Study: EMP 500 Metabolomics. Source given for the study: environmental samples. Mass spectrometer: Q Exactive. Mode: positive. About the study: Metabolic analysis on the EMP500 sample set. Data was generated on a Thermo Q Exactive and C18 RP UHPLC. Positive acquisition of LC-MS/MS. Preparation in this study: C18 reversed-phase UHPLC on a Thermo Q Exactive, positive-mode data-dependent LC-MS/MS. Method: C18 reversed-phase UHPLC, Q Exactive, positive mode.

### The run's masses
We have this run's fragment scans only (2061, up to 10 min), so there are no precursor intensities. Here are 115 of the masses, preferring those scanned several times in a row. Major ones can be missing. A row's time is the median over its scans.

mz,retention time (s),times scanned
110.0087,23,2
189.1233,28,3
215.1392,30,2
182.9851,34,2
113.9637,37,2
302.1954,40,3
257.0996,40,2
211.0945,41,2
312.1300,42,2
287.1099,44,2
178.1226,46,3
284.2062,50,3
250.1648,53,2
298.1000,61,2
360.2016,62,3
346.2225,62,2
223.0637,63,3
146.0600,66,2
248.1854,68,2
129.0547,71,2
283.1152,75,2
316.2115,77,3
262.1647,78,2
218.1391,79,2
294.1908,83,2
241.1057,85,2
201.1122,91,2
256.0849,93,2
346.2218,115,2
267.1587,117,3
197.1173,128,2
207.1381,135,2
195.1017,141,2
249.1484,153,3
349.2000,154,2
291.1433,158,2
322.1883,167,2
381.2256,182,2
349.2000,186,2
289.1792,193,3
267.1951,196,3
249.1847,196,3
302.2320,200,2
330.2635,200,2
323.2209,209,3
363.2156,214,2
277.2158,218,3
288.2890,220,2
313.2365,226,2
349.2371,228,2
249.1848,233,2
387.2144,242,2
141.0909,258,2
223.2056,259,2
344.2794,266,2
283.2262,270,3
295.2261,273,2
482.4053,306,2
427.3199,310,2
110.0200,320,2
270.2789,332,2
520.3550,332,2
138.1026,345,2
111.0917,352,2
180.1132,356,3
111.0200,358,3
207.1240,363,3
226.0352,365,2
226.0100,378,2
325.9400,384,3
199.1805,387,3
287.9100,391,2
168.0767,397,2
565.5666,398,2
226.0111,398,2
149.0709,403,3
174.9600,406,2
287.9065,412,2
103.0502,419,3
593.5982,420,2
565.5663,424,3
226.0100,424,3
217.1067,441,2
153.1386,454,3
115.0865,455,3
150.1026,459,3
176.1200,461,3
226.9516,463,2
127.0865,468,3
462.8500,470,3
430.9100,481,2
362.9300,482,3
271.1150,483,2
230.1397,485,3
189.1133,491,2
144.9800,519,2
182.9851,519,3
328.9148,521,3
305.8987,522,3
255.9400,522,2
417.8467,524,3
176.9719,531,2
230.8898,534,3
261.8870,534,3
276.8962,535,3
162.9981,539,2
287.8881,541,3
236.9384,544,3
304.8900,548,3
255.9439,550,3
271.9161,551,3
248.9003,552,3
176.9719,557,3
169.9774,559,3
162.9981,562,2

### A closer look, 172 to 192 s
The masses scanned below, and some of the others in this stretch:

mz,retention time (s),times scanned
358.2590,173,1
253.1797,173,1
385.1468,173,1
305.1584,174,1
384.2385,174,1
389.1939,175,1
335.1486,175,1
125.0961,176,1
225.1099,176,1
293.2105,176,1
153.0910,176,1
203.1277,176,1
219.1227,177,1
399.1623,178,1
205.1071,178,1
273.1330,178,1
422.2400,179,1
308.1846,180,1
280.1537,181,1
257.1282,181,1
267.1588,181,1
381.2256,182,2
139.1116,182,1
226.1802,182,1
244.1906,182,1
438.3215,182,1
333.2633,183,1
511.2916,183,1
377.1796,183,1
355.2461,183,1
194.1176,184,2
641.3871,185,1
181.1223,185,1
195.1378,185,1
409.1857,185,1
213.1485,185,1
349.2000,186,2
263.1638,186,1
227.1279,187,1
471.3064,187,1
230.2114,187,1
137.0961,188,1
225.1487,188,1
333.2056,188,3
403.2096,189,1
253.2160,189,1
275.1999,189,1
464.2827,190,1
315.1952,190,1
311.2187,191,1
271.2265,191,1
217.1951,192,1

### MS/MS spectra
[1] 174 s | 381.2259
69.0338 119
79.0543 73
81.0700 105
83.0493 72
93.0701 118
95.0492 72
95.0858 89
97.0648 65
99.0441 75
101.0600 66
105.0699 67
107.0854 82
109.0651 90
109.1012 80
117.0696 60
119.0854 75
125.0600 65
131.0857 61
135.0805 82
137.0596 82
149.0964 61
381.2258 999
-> Tentative composition C21H33O6+. Estimated probability 0.77.
Peak formulas, by exact mass: 69.0338 C4H5O+ | 79.0543 C6H7+ | 81.0700 C6H9+ | 83.0493 C5H7O+ | 93.0701 C7H9+ | 95.0492 C6H7O+ | 95.0858 C7H11+ | 97.0648 C6H9O+ | 99.0441 C5H7O2+ | 101.0600 C5H9O2+ | 105.0699 C8H9+ | 107.0854 C8H11+ | 109.0651 C7H9O+ | 109.1012 C8H13+ | 117.0696 C9H9+ | 119.0854 C9H11+ | 125.0600 C7H9O2+ | 131.0857 C10H11+ | 135.0805 C9H11O+ | 137.0596 C8H9O2+ | 149.0964 C10H13O+ | 381.2258 C21H33O6+ precursor

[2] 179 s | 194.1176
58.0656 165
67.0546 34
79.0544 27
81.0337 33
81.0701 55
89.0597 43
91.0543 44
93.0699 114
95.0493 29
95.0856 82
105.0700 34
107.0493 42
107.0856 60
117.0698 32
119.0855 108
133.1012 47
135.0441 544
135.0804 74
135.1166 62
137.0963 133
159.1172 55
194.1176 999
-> C11H16NO2+; most likely C11H15NO2 as [M+H]+. No structure assigned. Estimated probability 0.96.
Possible structures for C11H15NO2 [M+H]+ (probability): 1-(3H-1,2-benzodioxol-6-yl)-N-methylpropan-2-amine, CNC(C)Cc1ccc2c(c1)OOC2: 0.10 | 3,4-Methylenedioxy-N-methylamphetamine (MDMA), CNC(C)Cc1ccc2c(c1)OCO2: 0.07 | 1-(1,3-benzodioxol-4-yl)-N-methylpropan-2-amine, CNC(C)Cc1cccc2c1OCO2: 0.06 | something else: 0.77
Peak formulas, by exact mass: 58.0656 C3H8N+ | 67.0546 C5H7+ | 79.0544 C6H7+ | 81.0337 C5H5O+ | 81.0701 C6H9+ | 91.0543 C7H7+ | 93.0699 C7H9+ | 95.0493 C6H7O+ loss of C5H9NO | 95.0856 C7H11+ loss of C4H5NO2 | 105.0700 C8H9+ loss of C3H7NO2 | 107.0493 C7H7O+ loss of C4H9NO | 107.0856 C8H11+ loss of C3H5NO2 | 117.0698 C9H9+ loss of C2H7NO2 | 119.0855 C9H11+ loss of C2H5NO2 | 133.1012 C10H13+ loss of CH3NO2 | 135.0441 C8H7O2+ loss of C3H9N | 135.0804 C9H11O+ loss of C2H5NO | 135.1166 C10H15+ loss of CHNO2 | 137.0963 C9H13O+ loss of C2H3NO | 194.1176 C11H16NO2+ precursor

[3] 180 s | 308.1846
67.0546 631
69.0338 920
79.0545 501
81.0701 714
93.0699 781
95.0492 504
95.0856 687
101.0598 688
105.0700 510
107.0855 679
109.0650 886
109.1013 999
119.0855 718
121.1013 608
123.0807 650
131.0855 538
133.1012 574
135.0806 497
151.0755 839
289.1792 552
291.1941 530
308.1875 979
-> Tentative composition C17H26NO4+. Estimated probability 0.86.
Peak formulas, by exact mass: 67.0546 C5H7+ | 69.0338 C4H5O+ | 79.0545 C6H7+ | 81.0701 C6H9+ | 93.0699 C7H9+ | 95.0492 C6H7O+ | 95.0856 C7H11+ | 101.0598 C5H9O2+ | 105.0700 C8H9+ | 107.0855 C8H11+ | 109.0650 C7H9O+ | 109.1013 C8H13+ | 119.0855 C9H11+ | 123.0807 C8H11O+ | 131.0855 C10H11+ | 133.1012 C10H13+ | 135.0806 C9H11O+ | 151.0755 C9H11O2+ | 308.1875 C17H26NO4+ precursor

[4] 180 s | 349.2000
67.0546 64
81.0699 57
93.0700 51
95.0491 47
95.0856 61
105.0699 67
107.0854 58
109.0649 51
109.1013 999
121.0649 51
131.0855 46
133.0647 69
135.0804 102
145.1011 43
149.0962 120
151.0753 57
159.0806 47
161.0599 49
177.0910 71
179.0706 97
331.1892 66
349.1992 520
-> The ion is C20H29O5+. Estimated probability 1.00.
Peak formulas, by exact mass: 67.0546 C5H7+ | 81.0699 C6H9+ | 93.0700 C7H9+ | 95.0491 C6H7O+ | 95.0856 C7H11+ | 105.0699 C8H9+ | 107.0854 C8H11+ | 109.0649 C7H9O+ | 109.1013 C8H13+ | 121.0649 C8H9O+ | 131.0855 C10H11+ | 133.0647 C9H9O+ | 135.0804 C9H11O+ | 145.1011 C11H13+ | 149.0962 C10H13O+ | 151.0753 C9H11O2+ | 159.0806 C11H11O+ | 161.0599 C10H9O2+ | 177.0910 C11H13O2+ | 179.0706 C10H11O3+ | 331.1892 C20H27O4+ loss of H2O | 349.1992 C20H29O5+ precursor

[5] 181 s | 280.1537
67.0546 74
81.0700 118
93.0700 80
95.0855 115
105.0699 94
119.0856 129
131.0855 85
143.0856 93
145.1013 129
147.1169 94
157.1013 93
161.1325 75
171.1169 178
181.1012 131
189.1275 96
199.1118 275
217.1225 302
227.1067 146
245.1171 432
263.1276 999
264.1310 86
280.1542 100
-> C15H22NO4+; most likely C15H18O4 as [M+NH4]+. No structure assigned. Estimated probability 0.92.
Peak formulas, by exact mass: 67.0546 C5H7+ | 81.0700 C6H9+ | 93.0700 C7H9+ | 95.0855 C7H11+ | 105.0699 C8H9+ | 119.0856 C9H11+ | 131.0855 C10H11+ | 143.0856 C11H11+ | 145.1013 C11H13+ | 147.1169 C11H15+ | 157.1013 C12H13+ | 161.1325 C12H17+ | 171.1169 C13H15+ | 181.1012 C14H13+ | 189.1275 C13H17O+ loss of C2H5NO3 | 199.1118 C14H15O+ | 217.1225 C14H17O2+ loss of CH5NO2 | 227.1067 C15H15O2+ loss of 2 H2O + NH3 | 245.1171 C15H17O3+ loss of H2O + NH3 | 263.1276 C15H19O4+ loss of NH3 | 280.1542 C15H22NO4+ precursor

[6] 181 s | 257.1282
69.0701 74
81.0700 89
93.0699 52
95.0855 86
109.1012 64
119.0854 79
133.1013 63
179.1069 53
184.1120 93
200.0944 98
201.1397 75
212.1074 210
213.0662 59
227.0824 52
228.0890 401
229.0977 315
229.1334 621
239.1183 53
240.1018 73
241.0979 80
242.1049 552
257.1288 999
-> The ion is C15H17N2O2+. Estimated probability 1.00.
Peak formulas, by exact mass: 69.0701 C5H9+ | 81.0700 C6H9+ | 93.0699 C7H9+ | 95.0855 C7H11+ | 109.1012 C8H13+ | 119.0854 C9H11+ | 133.1013 C10H13+ | 179.1069 C11H15O2+ loss of C4H2N2 | 184.1120 C13H14N+ loss of C2H3NO2 | 200.0944 C12H12N2O+• | 201.1397 C13H17N2+ loss of C2O2 | 212.1074 C14H14NO+ loss of CH3NO | 213.0662 C12H9N2O2+ loss of C3H8 | 227.0824 C13H11N2O2+ loss of C2H6 | 228.0890 C13H12N2O2+• | 229.0977 C13H13N2O2+ loss of C2H4 | 229.1334 C14H17N2O+ loss of CO | 239.1183 C15H15N2O+ loss of H2O | 240.1018 C15H14NO2+ loss of NH3 | 241.0979 C14H13N2O2+ loss of CH4 | 242.1049 C14H14N2O2+• | 257.1288 C15H17N2O2+ precursor

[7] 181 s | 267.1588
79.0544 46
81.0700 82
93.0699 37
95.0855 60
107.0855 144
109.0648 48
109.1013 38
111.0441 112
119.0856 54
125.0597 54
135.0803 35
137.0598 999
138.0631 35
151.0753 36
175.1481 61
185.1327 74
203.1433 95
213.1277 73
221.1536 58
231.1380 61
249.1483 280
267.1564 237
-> The ion is C15H23O4+. Estimated probability 1.00.
Peak formulas, by exact mass: 79.0544 C6H7+ | 81.0700 C6H9+ | 95.0855 C7H11+ | 107.0855 C8H11+ | 109.0648 C7H9O+ | 111.0441 C6H7O2+ | 119.0856 C9H11+ | 125.0597 C7H9O2+ | 137.0598 C8H9O2+ | 175.1481 C13H19+ loss of C2H4O4 | 185.1327 C14H17+ | 203.1433 C14H19O+ loss of CH2O2 + H2O | 213.1277 C15H17O+ loss of 3 H2O | 221.1536 C14H21O2+ loss of CH2O2 | 231.1380 C15H19O2+ loss of 2 H2O | 249.1483 C15H21O3+ loss of H2O | 267.1564 C15H23O4+ precursor

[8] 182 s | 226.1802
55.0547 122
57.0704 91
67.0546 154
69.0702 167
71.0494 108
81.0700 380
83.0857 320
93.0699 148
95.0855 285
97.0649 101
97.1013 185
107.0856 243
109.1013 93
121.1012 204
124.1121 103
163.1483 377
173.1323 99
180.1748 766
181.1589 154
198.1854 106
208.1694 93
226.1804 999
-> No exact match. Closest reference: FA 13:1;O2 ([M+H-H2O]+ 227.1642), shifted by -0.9840 (+HN -O). That gives C13H24NO2+. Reads as O replaced by NH (such as acid to amide). The link is tentative.
Peak formulas, by exact mass: 55.0547 C4H7+ | 57.0704 C4H9+ | 67.0546 C5H7+ | 69.0702 C5H9+ | 71.0494 C4H7O+ | 81.0700 C6H9+ | 83.0857 C6H11+ | 93.0699 C7H9+ | 95.0855 C7H11+ | 97.0649 C6H9O+ | 97.1013 C7H13+ | 107.0856 C8H11+ | 109.1013 C8H13+ | 124.1121 C8H14N+ | 163.1483 C12H19+ loss of CH5NO2 | 180.1748 C12H22N+ loss of CH2O2 | 181.1589 C12H21O+ loss of CH3NO | 226.1804 C13H24NO2+ precursor

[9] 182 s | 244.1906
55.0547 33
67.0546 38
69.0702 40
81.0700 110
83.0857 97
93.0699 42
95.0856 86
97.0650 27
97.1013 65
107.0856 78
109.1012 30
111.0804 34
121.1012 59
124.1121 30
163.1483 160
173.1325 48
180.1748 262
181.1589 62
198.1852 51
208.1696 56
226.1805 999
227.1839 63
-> C13H26NO3+; most likely C13H25NO3 as [M+H]+. No structure assigned. Estimated probability 0.99. Likely class: Fatty Acyls.
Possible structures for C13H25NO3 [M+H]+ (probability): 13-amino-13-oxotridecanoic acid, NC(=O)CCCCCCCCCCCC(=O)O (in silico): 0.21 | something else: 0.79
Peak formulas, by exact mass: 69.0702 C5H9+ | 81.0700 C6H9+ | 83.0857 C6H11+ | 93.0699 C7H9+ | 95.0856 C7H11+ | 97.1013 C7H13+ | 107.0856 C8H11+ | 163.1483 C12H19+ | 173.1325 C13H17+ | 180.1748 C12H22N+ loss of CH2O2 + H2O | 181.1589 C12H21O+ loss of CH5NO2 | 198.1852 C12H24NO+ loss of CH2O2 | 208.1696 C13H22NO+ loss of 2 H2O | 226.1805 C13H24NO2+ loss of H2O

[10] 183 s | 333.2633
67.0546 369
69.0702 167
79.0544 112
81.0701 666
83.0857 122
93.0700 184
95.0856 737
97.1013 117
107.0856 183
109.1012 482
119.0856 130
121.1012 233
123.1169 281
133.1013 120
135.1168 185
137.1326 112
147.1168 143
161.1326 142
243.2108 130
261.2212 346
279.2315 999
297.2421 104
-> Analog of 13,14-dihydro Prostaglandin F1-alpha (CCCCCC(O)CCC1C(O)CC(O)C1CCCCCCC(=O)O); mass difference -26.0157, -C2H2. Formula C18H36O5, [M+H]+. Suggests C2H2 fewer. The scaffold is a hypothesis.
Peak formulas, by exact mass: 67.0546 C5H7+ | 69.0702 C5H9+ | 79.0544 C6H7+ | 81.0701 C6H9+ | 83.0857 C6H11+ | 93.0700 C7H9+ | 95.0856 C7H11+ | 97.1013 C7H13+ | 107.0856 C8H11+ | 109.1012 C8H13+ | 119.0856 C9H11+ | 123.1169 C9H15+ | 133.1013 C10H13+ | 135.1168 C10H15+ | 137.1326 C10H17+ | 147.1168 C11H15+ | 161.1326 C12H17+ | 243.2108 C18H27+ | 261.2212 C18H29O+ | 279.2315 C18H31O2+ loss of 3 H2O | 297.2421 C18H33O3+ loss of 2 H2O

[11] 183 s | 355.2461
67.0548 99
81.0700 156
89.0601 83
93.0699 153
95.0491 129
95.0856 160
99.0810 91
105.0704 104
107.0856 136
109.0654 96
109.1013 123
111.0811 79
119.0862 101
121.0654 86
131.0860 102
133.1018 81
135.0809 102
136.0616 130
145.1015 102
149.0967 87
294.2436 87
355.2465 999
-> Comes out with scan 10, and the two masses fit one molecule, C18H36O5, as [M+H]+ there and [M+Na]+ here. So this ion is probably C18H36NaO5+.
Peak formulas, by exact mass: 67.0548 C5H7+ | 81.0700 C6H9+ | 93.0699 C7H9+ | 95.0491 C6H7O+ | 95.0856 C7H11+ | 99.0810 C6H11O+ | 105.0704 C8H9+ | 107.0856 C8H11+ | 109.0654 C7H9O+ | 109.1013 C8H13+ | 111.0811 C7H11O+ | 119.0862 C9H11+ | 121.0654 C8H9O+ | 131.0860 C10H11+ | 133.1018 C10H13+ | 135.0809 C9H11O+ | 145.1015 C11H13+ | 149.0967 C10H13O+ | 355.2465 C18H36NaO5+ precursor

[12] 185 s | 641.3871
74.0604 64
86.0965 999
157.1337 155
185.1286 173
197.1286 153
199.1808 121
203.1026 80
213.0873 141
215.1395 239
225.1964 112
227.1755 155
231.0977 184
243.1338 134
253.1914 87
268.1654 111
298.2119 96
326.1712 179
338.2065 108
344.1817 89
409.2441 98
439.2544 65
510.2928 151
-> C30H53N6O9+; most likely C30H52N6O9 as [M+H]+. No structure assigned. Estimated probability 0.97. Likely class: Carboxylic acids and derivatives.
Peak formulas, by exact mass: 74.0604 C3H8NO+ | 86.0965 C5H12N+ | 157.1337 C8H17N2O+ | 185.1286 C9H17N2O2+ | 197.1286 C10H17N2O2+ | 199.1808 C11H23N2O+ | 203.1026 C8H15N2O4+ | 215.1395 C10H19N2O3+ | 225.1964 C13H25N2O+ | 227.1755 C12H23N2O2+ | 243.1338 C11H19N2O4+ | 253.1914 C14H25N2O2+ | 268.1654 C13H22N3O3+ | 298.2119 C15H28N3O3+ | 326.1712 C15H24N3O5+ | 344.1817 C15H26N3O6+ | 439.2544 C21H35N4O6+ | 510.2928 C24H40N5O7+

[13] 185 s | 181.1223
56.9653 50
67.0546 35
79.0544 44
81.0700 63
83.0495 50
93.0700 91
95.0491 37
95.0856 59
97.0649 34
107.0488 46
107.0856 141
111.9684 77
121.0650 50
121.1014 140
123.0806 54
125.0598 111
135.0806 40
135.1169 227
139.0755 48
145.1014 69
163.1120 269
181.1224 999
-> Level 3: C11H16O2 | [M+H]+ | Dihydroactinidiolide or isomer | C1(C)(C)CCCC2(C)OC(=O)C=C12. Class: Organoheterocyclic compounds / Benzofurans.
Peak formulas, by exact mass: 67.0546 C5H7+ | 79.0544 C6H7+ | 81.0700 C6H9+ | 93.0700 C7H9+ loss of C4H8O2 | 95.0856 C7H11+ loss of C4H6O2 | 97.0649 C6H9O+ loss of C5H8O | 107.0488 C7H7O+ loss of C4H10O | 107.0856 C8H11+ loss of C3H6O2 | 121.0650 C8H9O+ loss of C3H8O | 123.0806 C8H11O+ loss of C3H6O | 125.0598 C7H9O2+ loss of C4H8 | 135.1169 C10H15+ loss of CH2O2 | 139.0755 C8H11O2+ loss of C3H6 | 145.1014 C11H13+ loss of 2 H2O | 163.1120 C11H15O+ loss of H2O | 181.1224 C11H17O2+ precursor

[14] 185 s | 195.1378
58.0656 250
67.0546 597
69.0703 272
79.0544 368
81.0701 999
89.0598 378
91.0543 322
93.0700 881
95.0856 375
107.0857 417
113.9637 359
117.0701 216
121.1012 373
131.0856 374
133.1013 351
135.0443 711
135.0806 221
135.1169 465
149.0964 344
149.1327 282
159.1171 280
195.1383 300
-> The ion is C12H19O2+. Estimated probability 1.00.
Peak formulas, by exact mass: 67.0546 C5H7+ | 69.0703 C5H9+ | 79.0544 C6H7+ | 81.0701 C6H9+ | 91.0543 C7H7+ | 93.0700 C7H9+ | 95.0856 C7H11+ | 107.0857 C8H11+ loss of C4H8O2 | 117.0701 C9H9+ | 131.0856 C10H11+ | 133.1013 C10H13+ loss of C2H6O2 | 135.0806 C9H11O+ loss of C3H8O | 135.1169 C10H15+ loss of C2H4O2 | 149.0964 C10H13O+ loss of C2H6O | 149.1327 C11H17+ loss of CH2O2 | 159.1171 C12H15+ loss of 2 H2O | 195.1383 C12H19O2+ precursor

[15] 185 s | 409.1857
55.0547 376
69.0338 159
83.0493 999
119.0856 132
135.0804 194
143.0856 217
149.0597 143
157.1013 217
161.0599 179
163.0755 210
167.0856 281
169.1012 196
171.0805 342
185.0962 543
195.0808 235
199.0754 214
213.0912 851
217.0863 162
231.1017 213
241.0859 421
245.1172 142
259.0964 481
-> C21H29O8+; most likely C21H28O8 as [M+H]+. No structure assigned. Estimated probability 0.97.
Peak formulas, by exact mass: 55.0547 C4H7+ | 69.0338 C4H5O+ | 83.0493 C5H7O+ | 119.0856 C9H11+ | 135.0804 C9H11O+ | 143.0856 C11H11+ | 149.0597 C9H9O2+ | 157.1013 C12H13+ | 161.0599 C10H9O2+ | 163.0755 C10H11O2+ | 167.0856 C13H11+ | 169.1012 C13H13+ | 171.0805 C12H11O+ | 185.0962 C13H13O+ | 195.0808 C14H11O+ | 199.0754 C13H11O2+ | 213.0912 C14H13O2+ | 217.0863 C13H13O3+ | 231.1017 C14H15O3+ | 245.1172 C15H17O3+ | 259.0964 C15H15O4+

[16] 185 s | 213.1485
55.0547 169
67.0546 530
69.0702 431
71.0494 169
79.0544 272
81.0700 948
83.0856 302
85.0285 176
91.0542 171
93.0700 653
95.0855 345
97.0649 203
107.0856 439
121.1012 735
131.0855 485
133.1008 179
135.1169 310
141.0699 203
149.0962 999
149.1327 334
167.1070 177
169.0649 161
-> The ion is C12H21O3+. Estimated probability 1.00.
Peak formulas, by exact mass: 55.0547 C4H7+ | 67.0546 C5H7+ | 69.0702 C5H9+ | 71.0494 C4H7O+ | 79.0544 C6H7+ | 81.0700 C6H9+ | 83.0856 C6H11+ | 85.0285 C4H5O2+ | 91.0542 C7H7+ | 93.0700 C7H9+ | 95.0855 C7H11+ | 97.0649 C6H9O+ | 107.0856 C8H11+ | 131.0855 C10H11+ | 133.1008 C10H13+ | 135.1169 C10H15+ loss of C2H6O3 | 149.0962 C10H13O+ | 149.1327 C11H17+ loss of CH2O2 + H2O | 167.1070 C10H15O2+ loss of C2H6O

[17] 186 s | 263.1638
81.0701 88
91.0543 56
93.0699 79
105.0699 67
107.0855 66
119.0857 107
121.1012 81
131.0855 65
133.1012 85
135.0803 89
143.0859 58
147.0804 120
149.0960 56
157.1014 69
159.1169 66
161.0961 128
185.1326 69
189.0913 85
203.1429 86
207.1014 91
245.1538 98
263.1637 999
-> The ion is C16H23O3+. Estimated probability 1.00.
Peak formulas, by exact mass: 81.0701 C6H9+ | 91.0543 C7H7+ | 93.0699 C7H9+ | 105.0699 C8H9+ | 107.0855 C8H11+ | 119.0857 C9H11+ | 131.0855 C10H11+ | 133.1012 C10H13+ | 135.0803 C9H11O+ | 143.0859 C11H11+ | 147.0804 C10H11O+ | 149.0960 C10H13O+ | 157.1014 C12H13+ | 159.1169 C12H15+ | 161.0961 C11H13O+ | 185.1326 C14H17+ loss of C2H6O3 | 189.0913 C12H13O2+ loss of C4H10O | 203.1429 C14H19O+ loss of C2H4O2 | 207.1014 C12H15O3+ loss of C4H8 | 245.1538 C16H21O2+ loss of H2O | 263.1637 C16H23O3+ precursor

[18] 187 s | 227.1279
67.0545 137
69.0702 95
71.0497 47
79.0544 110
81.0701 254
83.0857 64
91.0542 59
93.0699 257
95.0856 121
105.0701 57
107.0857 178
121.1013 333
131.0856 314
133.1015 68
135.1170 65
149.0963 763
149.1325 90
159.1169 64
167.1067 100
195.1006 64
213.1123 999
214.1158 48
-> C12H19O4+; most likely C12H18O4 as [M+H]+. No structure assigned. Estimated probability 0.96.
Peak formulas, by exact mass: 67.0545 C5H7+ | 69.0702 C5H9+ | 71.0497 C4H7O+ | 79.0544 C6H7+ | 81.0701 C6H9+ | 83.0857 C6H11+ | 91.0542 C7H7+ | 93.0699 C7H9+ | 95.0856 C7H11+ | 105.0701 C8H9+ | 107.0857 C8H11+ | 131.0856 C10H11+ | 133.1015 C10H13+ loss of C2H6O4 | 135.1170 C10H15+ loss of C2H4O4 | 149.0963 C10H13O+ loss of C2H6O3 | 149.1325 C11H17+ loss of CH2O4 | 167.1067 C10H15O2+ loss of C2H4O2 | 195.1006 C11H15O3+ loss of CH4O | 213.1123 C11H17O4+ loss of CH2

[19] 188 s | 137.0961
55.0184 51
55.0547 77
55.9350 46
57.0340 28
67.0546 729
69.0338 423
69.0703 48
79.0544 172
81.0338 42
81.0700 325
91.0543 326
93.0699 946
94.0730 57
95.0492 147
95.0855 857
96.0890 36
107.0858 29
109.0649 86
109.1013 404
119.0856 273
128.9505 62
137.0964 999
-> The ion is C9H13O+. Estimated probability 1.00.
Peak formulas, by exact mass: 55.0184 C3H3O+ loss of C6H10 | 55.0547 C4H7+ loss of C5H6O | 67.0546 C5H7+ loss of C4H6O | 69.0338 C4H5O+ loss of C5H8 | 69.0703 C5H9+ loss of C4H4O | 79.0544 C6H7+ loss of C3H6O | 81.0338 C5H5O+ loss of C4H8 | 81.0700 C6H9+ loss of C3H4O | 91.0543 C7H7+ loss of C2H6O | 93.0699 C7H9+ loss of C2H4O | 95.0492 C6H7O+ loss of C3H6 | 95.0855 C7H11+ loss of C2H2O | 109.0649 C7H9O+ loss of C2H4 | 109.1013 C8H13+ loss of CO | 119.0856 C9H11+ loss of H2O | 137.0964 C9H13O+ precursor

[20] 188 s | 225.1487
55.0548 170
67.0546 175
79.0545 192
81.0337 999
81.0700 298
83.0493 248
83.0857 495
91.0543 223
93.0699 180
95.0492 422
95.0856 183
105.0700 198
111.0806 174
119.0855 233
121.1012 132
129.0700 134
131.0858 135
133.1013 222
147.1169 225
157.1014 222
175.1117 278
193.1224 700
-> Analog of FA 18:4;O; mass difference -68.0626, -C5H8. Ion C13H21O3+, neutral C13H20O3. The link is tentative.
Peak formulas, by exact mass: 55.0548 C4H7+ | 67.0546 C5H7+ | 79.0545 C6H7+ | 81.0337 C5H5O+ | 81.0700 C6H9+ | 83.0493 C5H7O+ | 83.0857 C6H11+ | 91.0543 C7H7+ | 93.0699 C7H9+ | 95.0492 C6H7O+ | 95.0856 C7H11+ | 105.0700 C8H9+ | 111.0806 C7H11O+ | 119.0855 C9H11+ | 131.0858 C10H11+ | 133.1013 C10H13+ loss of C3H8O3 | 147.1169 C11H15+ loss of C2H6O3

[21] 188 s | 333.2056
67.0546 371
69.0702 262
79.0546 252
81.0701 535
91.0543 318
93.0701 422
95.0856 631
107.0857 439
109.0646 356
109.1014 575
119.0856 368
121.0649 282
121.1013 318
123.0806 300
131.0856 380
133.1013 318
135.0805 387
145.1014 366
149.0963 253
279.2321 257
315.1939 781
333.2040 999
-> The ion is C20H29O4+. Estimated probability 1.00.
Peak formulas, by exact mass: 67.0546 C5H7+ | 69.0702 C5H9+ | 79.0546 C6H7+ | 81.0701 C6H9+ | 91.0543 C7H7+ | 93.0701 C7H9+ | 95.0856 C7H11+ | 107.0857 C8H11+ | 109.0646 C7H9O+ | 109.1014 C8H13+ | 119.0856 C9H11+ | 121.0649 C8H9O+ | 123.0806 C8H11O+ | 131.0856 C10H11+ | 133.1013 C10H13+ | 135.0805 C9H11O+ | 145.1014 C11H13+ | 149.0963 C10H13O+ | 315.1939 C20H27O3+ loss of H2O | 333.2040 C20H29O4+ precursor

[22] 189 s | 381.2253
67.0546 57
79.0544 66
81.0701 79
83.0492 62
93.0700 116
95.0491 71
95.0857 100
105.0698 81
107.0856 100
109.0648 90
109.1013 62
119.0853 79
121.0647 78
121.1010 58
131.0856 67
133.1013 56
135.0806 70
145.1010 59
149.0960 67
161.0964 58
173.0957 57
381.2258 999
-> C21H33O6+; most likely C21H32O6 as [M+H]+. No structure assigned. Estimated probability 0.81.
Peak formulas, by exact mass: 67.0546 C5H7+ | 79.0544 C6H7+ | 81.0701 C6H9+ | 83.0492 C5H7O+ | 93.0700 C7H9+ | 95.0491 C6H7O+ | 95.0857 C7H11+ | 105.0698 C8H9+ | 107.0856 C8H11+ | 109.0648 C7H9O+ | 109.1013 C8H13+ | 119.0853 C9H11+ | 121.0647 C8H9O+ | 131.0856 C10H11+ | 133.1013 C10H13+ | 135.0806 C9H11O+ | 145.1010 C11H13+ | 149.0960 C10H13O+ | 161.0964 C11H13O+ | 173.0957 C12H13O+ | 381.2258 C21H33O6+ precursor

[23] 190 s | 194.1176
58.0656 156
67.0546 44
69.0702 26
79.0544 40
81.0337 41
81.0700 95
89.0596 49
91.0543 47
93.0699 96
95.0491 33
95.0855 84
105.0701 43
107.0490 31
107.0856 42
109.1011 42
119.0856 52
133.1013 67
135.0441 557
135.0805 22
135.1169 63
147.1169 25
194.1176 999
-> The ion is C11H16NO2+. Estimated probability 1.00.
Peak formulas, by exact mass: 58.0656 C3H8N+ | 67.0546 C5H7+ | 69.0702 C5H9+ | 79.0544 C6H7+ | 81.0337 C5H5O+ | 81.0700 C6H9+ | 91.0543 C7H7+ | 93.0699 C7H9+ | 95.0491 C6H7O+ loss of C5H9NO | 95.0855 C7H11+ loss of C4H5NO2 | 105.0701 C8H9+ loss of C3H7NO2 | 107.0490 C7H7O+ loss of C4H9NO | 107.0856 C8H11+ loss of C3H5NO2 | 109.1011 C8H13+ loss of C3H3NO2 | 119.0856 C9H11+ loss of C2H5NO2 | 133.1013 C10H13+ loss of CH3NO2 | 135.0441 C8H7O2+ loss of C3H9N | 135.1169 C10H15+ loss of CHNO2 | 194.1176 C11H16NO2+ precursor

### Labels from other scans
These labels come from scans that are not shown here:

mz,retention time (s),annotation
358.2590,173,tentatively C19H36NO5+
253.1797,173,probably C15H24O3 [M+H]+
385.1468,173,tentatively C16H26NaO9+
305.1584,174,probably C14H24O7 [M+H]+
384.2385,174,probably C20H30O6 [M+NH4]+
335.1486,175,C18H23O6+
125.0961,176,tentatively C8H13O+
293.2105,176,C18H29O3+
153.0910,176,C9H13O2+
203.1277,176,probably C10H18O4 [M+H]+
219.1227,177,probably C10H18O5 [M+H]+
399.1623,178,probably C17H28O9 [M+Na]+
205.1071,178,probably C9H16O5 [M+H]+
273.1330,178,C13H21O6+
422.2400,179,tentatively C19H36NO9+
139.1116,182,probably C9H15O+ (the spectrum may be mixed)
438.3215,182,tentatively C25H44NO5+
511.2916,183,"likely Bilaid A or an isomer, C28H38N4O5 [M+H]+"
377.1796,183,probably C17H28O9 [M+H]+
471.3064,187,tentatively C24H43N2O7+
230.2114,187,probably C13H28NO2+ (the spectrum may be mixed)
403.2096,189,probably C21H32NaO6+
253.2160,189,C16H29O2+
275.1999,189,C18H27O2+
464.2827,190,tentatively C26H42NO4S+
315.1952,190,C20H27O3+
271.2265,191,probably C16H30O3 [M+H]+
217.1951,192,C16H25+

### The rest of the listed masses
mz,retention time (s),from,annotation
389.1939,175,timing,probably [M+Na]+ of the molecule that gives 384.2385 (C20H30O6)
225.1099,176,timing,probably [M+Na]+ of the molecule that gives 203.1277 (C10H18O4)
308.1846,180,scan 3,tentatively C17H26NO4+
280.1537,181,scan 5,probably C15H18O4 [M+NH4]+
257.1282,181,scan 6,C15H17N2O2+
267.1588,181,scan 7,C15H23O4+
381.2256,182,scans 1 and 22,probably C21H32O6 [M+H]+
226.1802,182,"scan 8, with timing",probably [M+H-H2O]+ of the molecule that gives 244.1906 (C13H25NO3)
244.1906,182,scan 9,probably C13H25NO3 [M+H]+
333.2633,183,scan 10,probably C18H36O5 [M+H]+
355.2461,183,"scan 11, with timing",probably [M+Na]+ of the molecule that gives 333.2633 (C18H36O5)
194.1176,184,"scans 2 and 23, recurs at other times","probably C11H15NO2 [M+H]+ (perhaps background, or a peak's tail)"
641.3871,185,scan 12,probably C30H52N6O9 [M+H]+
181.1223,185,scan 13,"tentatively Dihydroactinidiolide or an isomer, C11H16O2 [M+H]+"
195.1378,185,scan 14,C12H19O2+
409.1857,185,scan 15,probably C21H28O8 [M+H]+
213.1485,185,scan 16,C12H21O3+
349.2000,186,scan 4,C20H29O5+
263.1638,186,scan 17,C16H23O3+
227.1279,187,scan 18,probably C12H18O4 [M+H]+
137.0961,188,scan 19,C9H13O+
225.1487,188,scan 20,C13H21O3+
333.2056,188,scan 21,C20H29O4+
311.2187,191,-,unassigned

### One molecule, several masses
- At 174 s, 2 masses probably come from one molecule, C20H30O6: 384.2385 [M+NH4]+ and 389.1939 [M+Na]+.
- At 176 s, 2 masses probably come from one molecule, C10H18O4: 203.1277 [M+H]+ and 225.1099 [M+Na]+.
- At 182 s, 2 masses probably come from one molecule, C13H25NO3: 244.1906 [M+H]+ and 226.1802 [M+H-H2O]+.
- At 183 s, 2 masses probably come from one molecule, C18H36O5: 333.2633 [M+H]+ and 355.2461 [M+Na]+.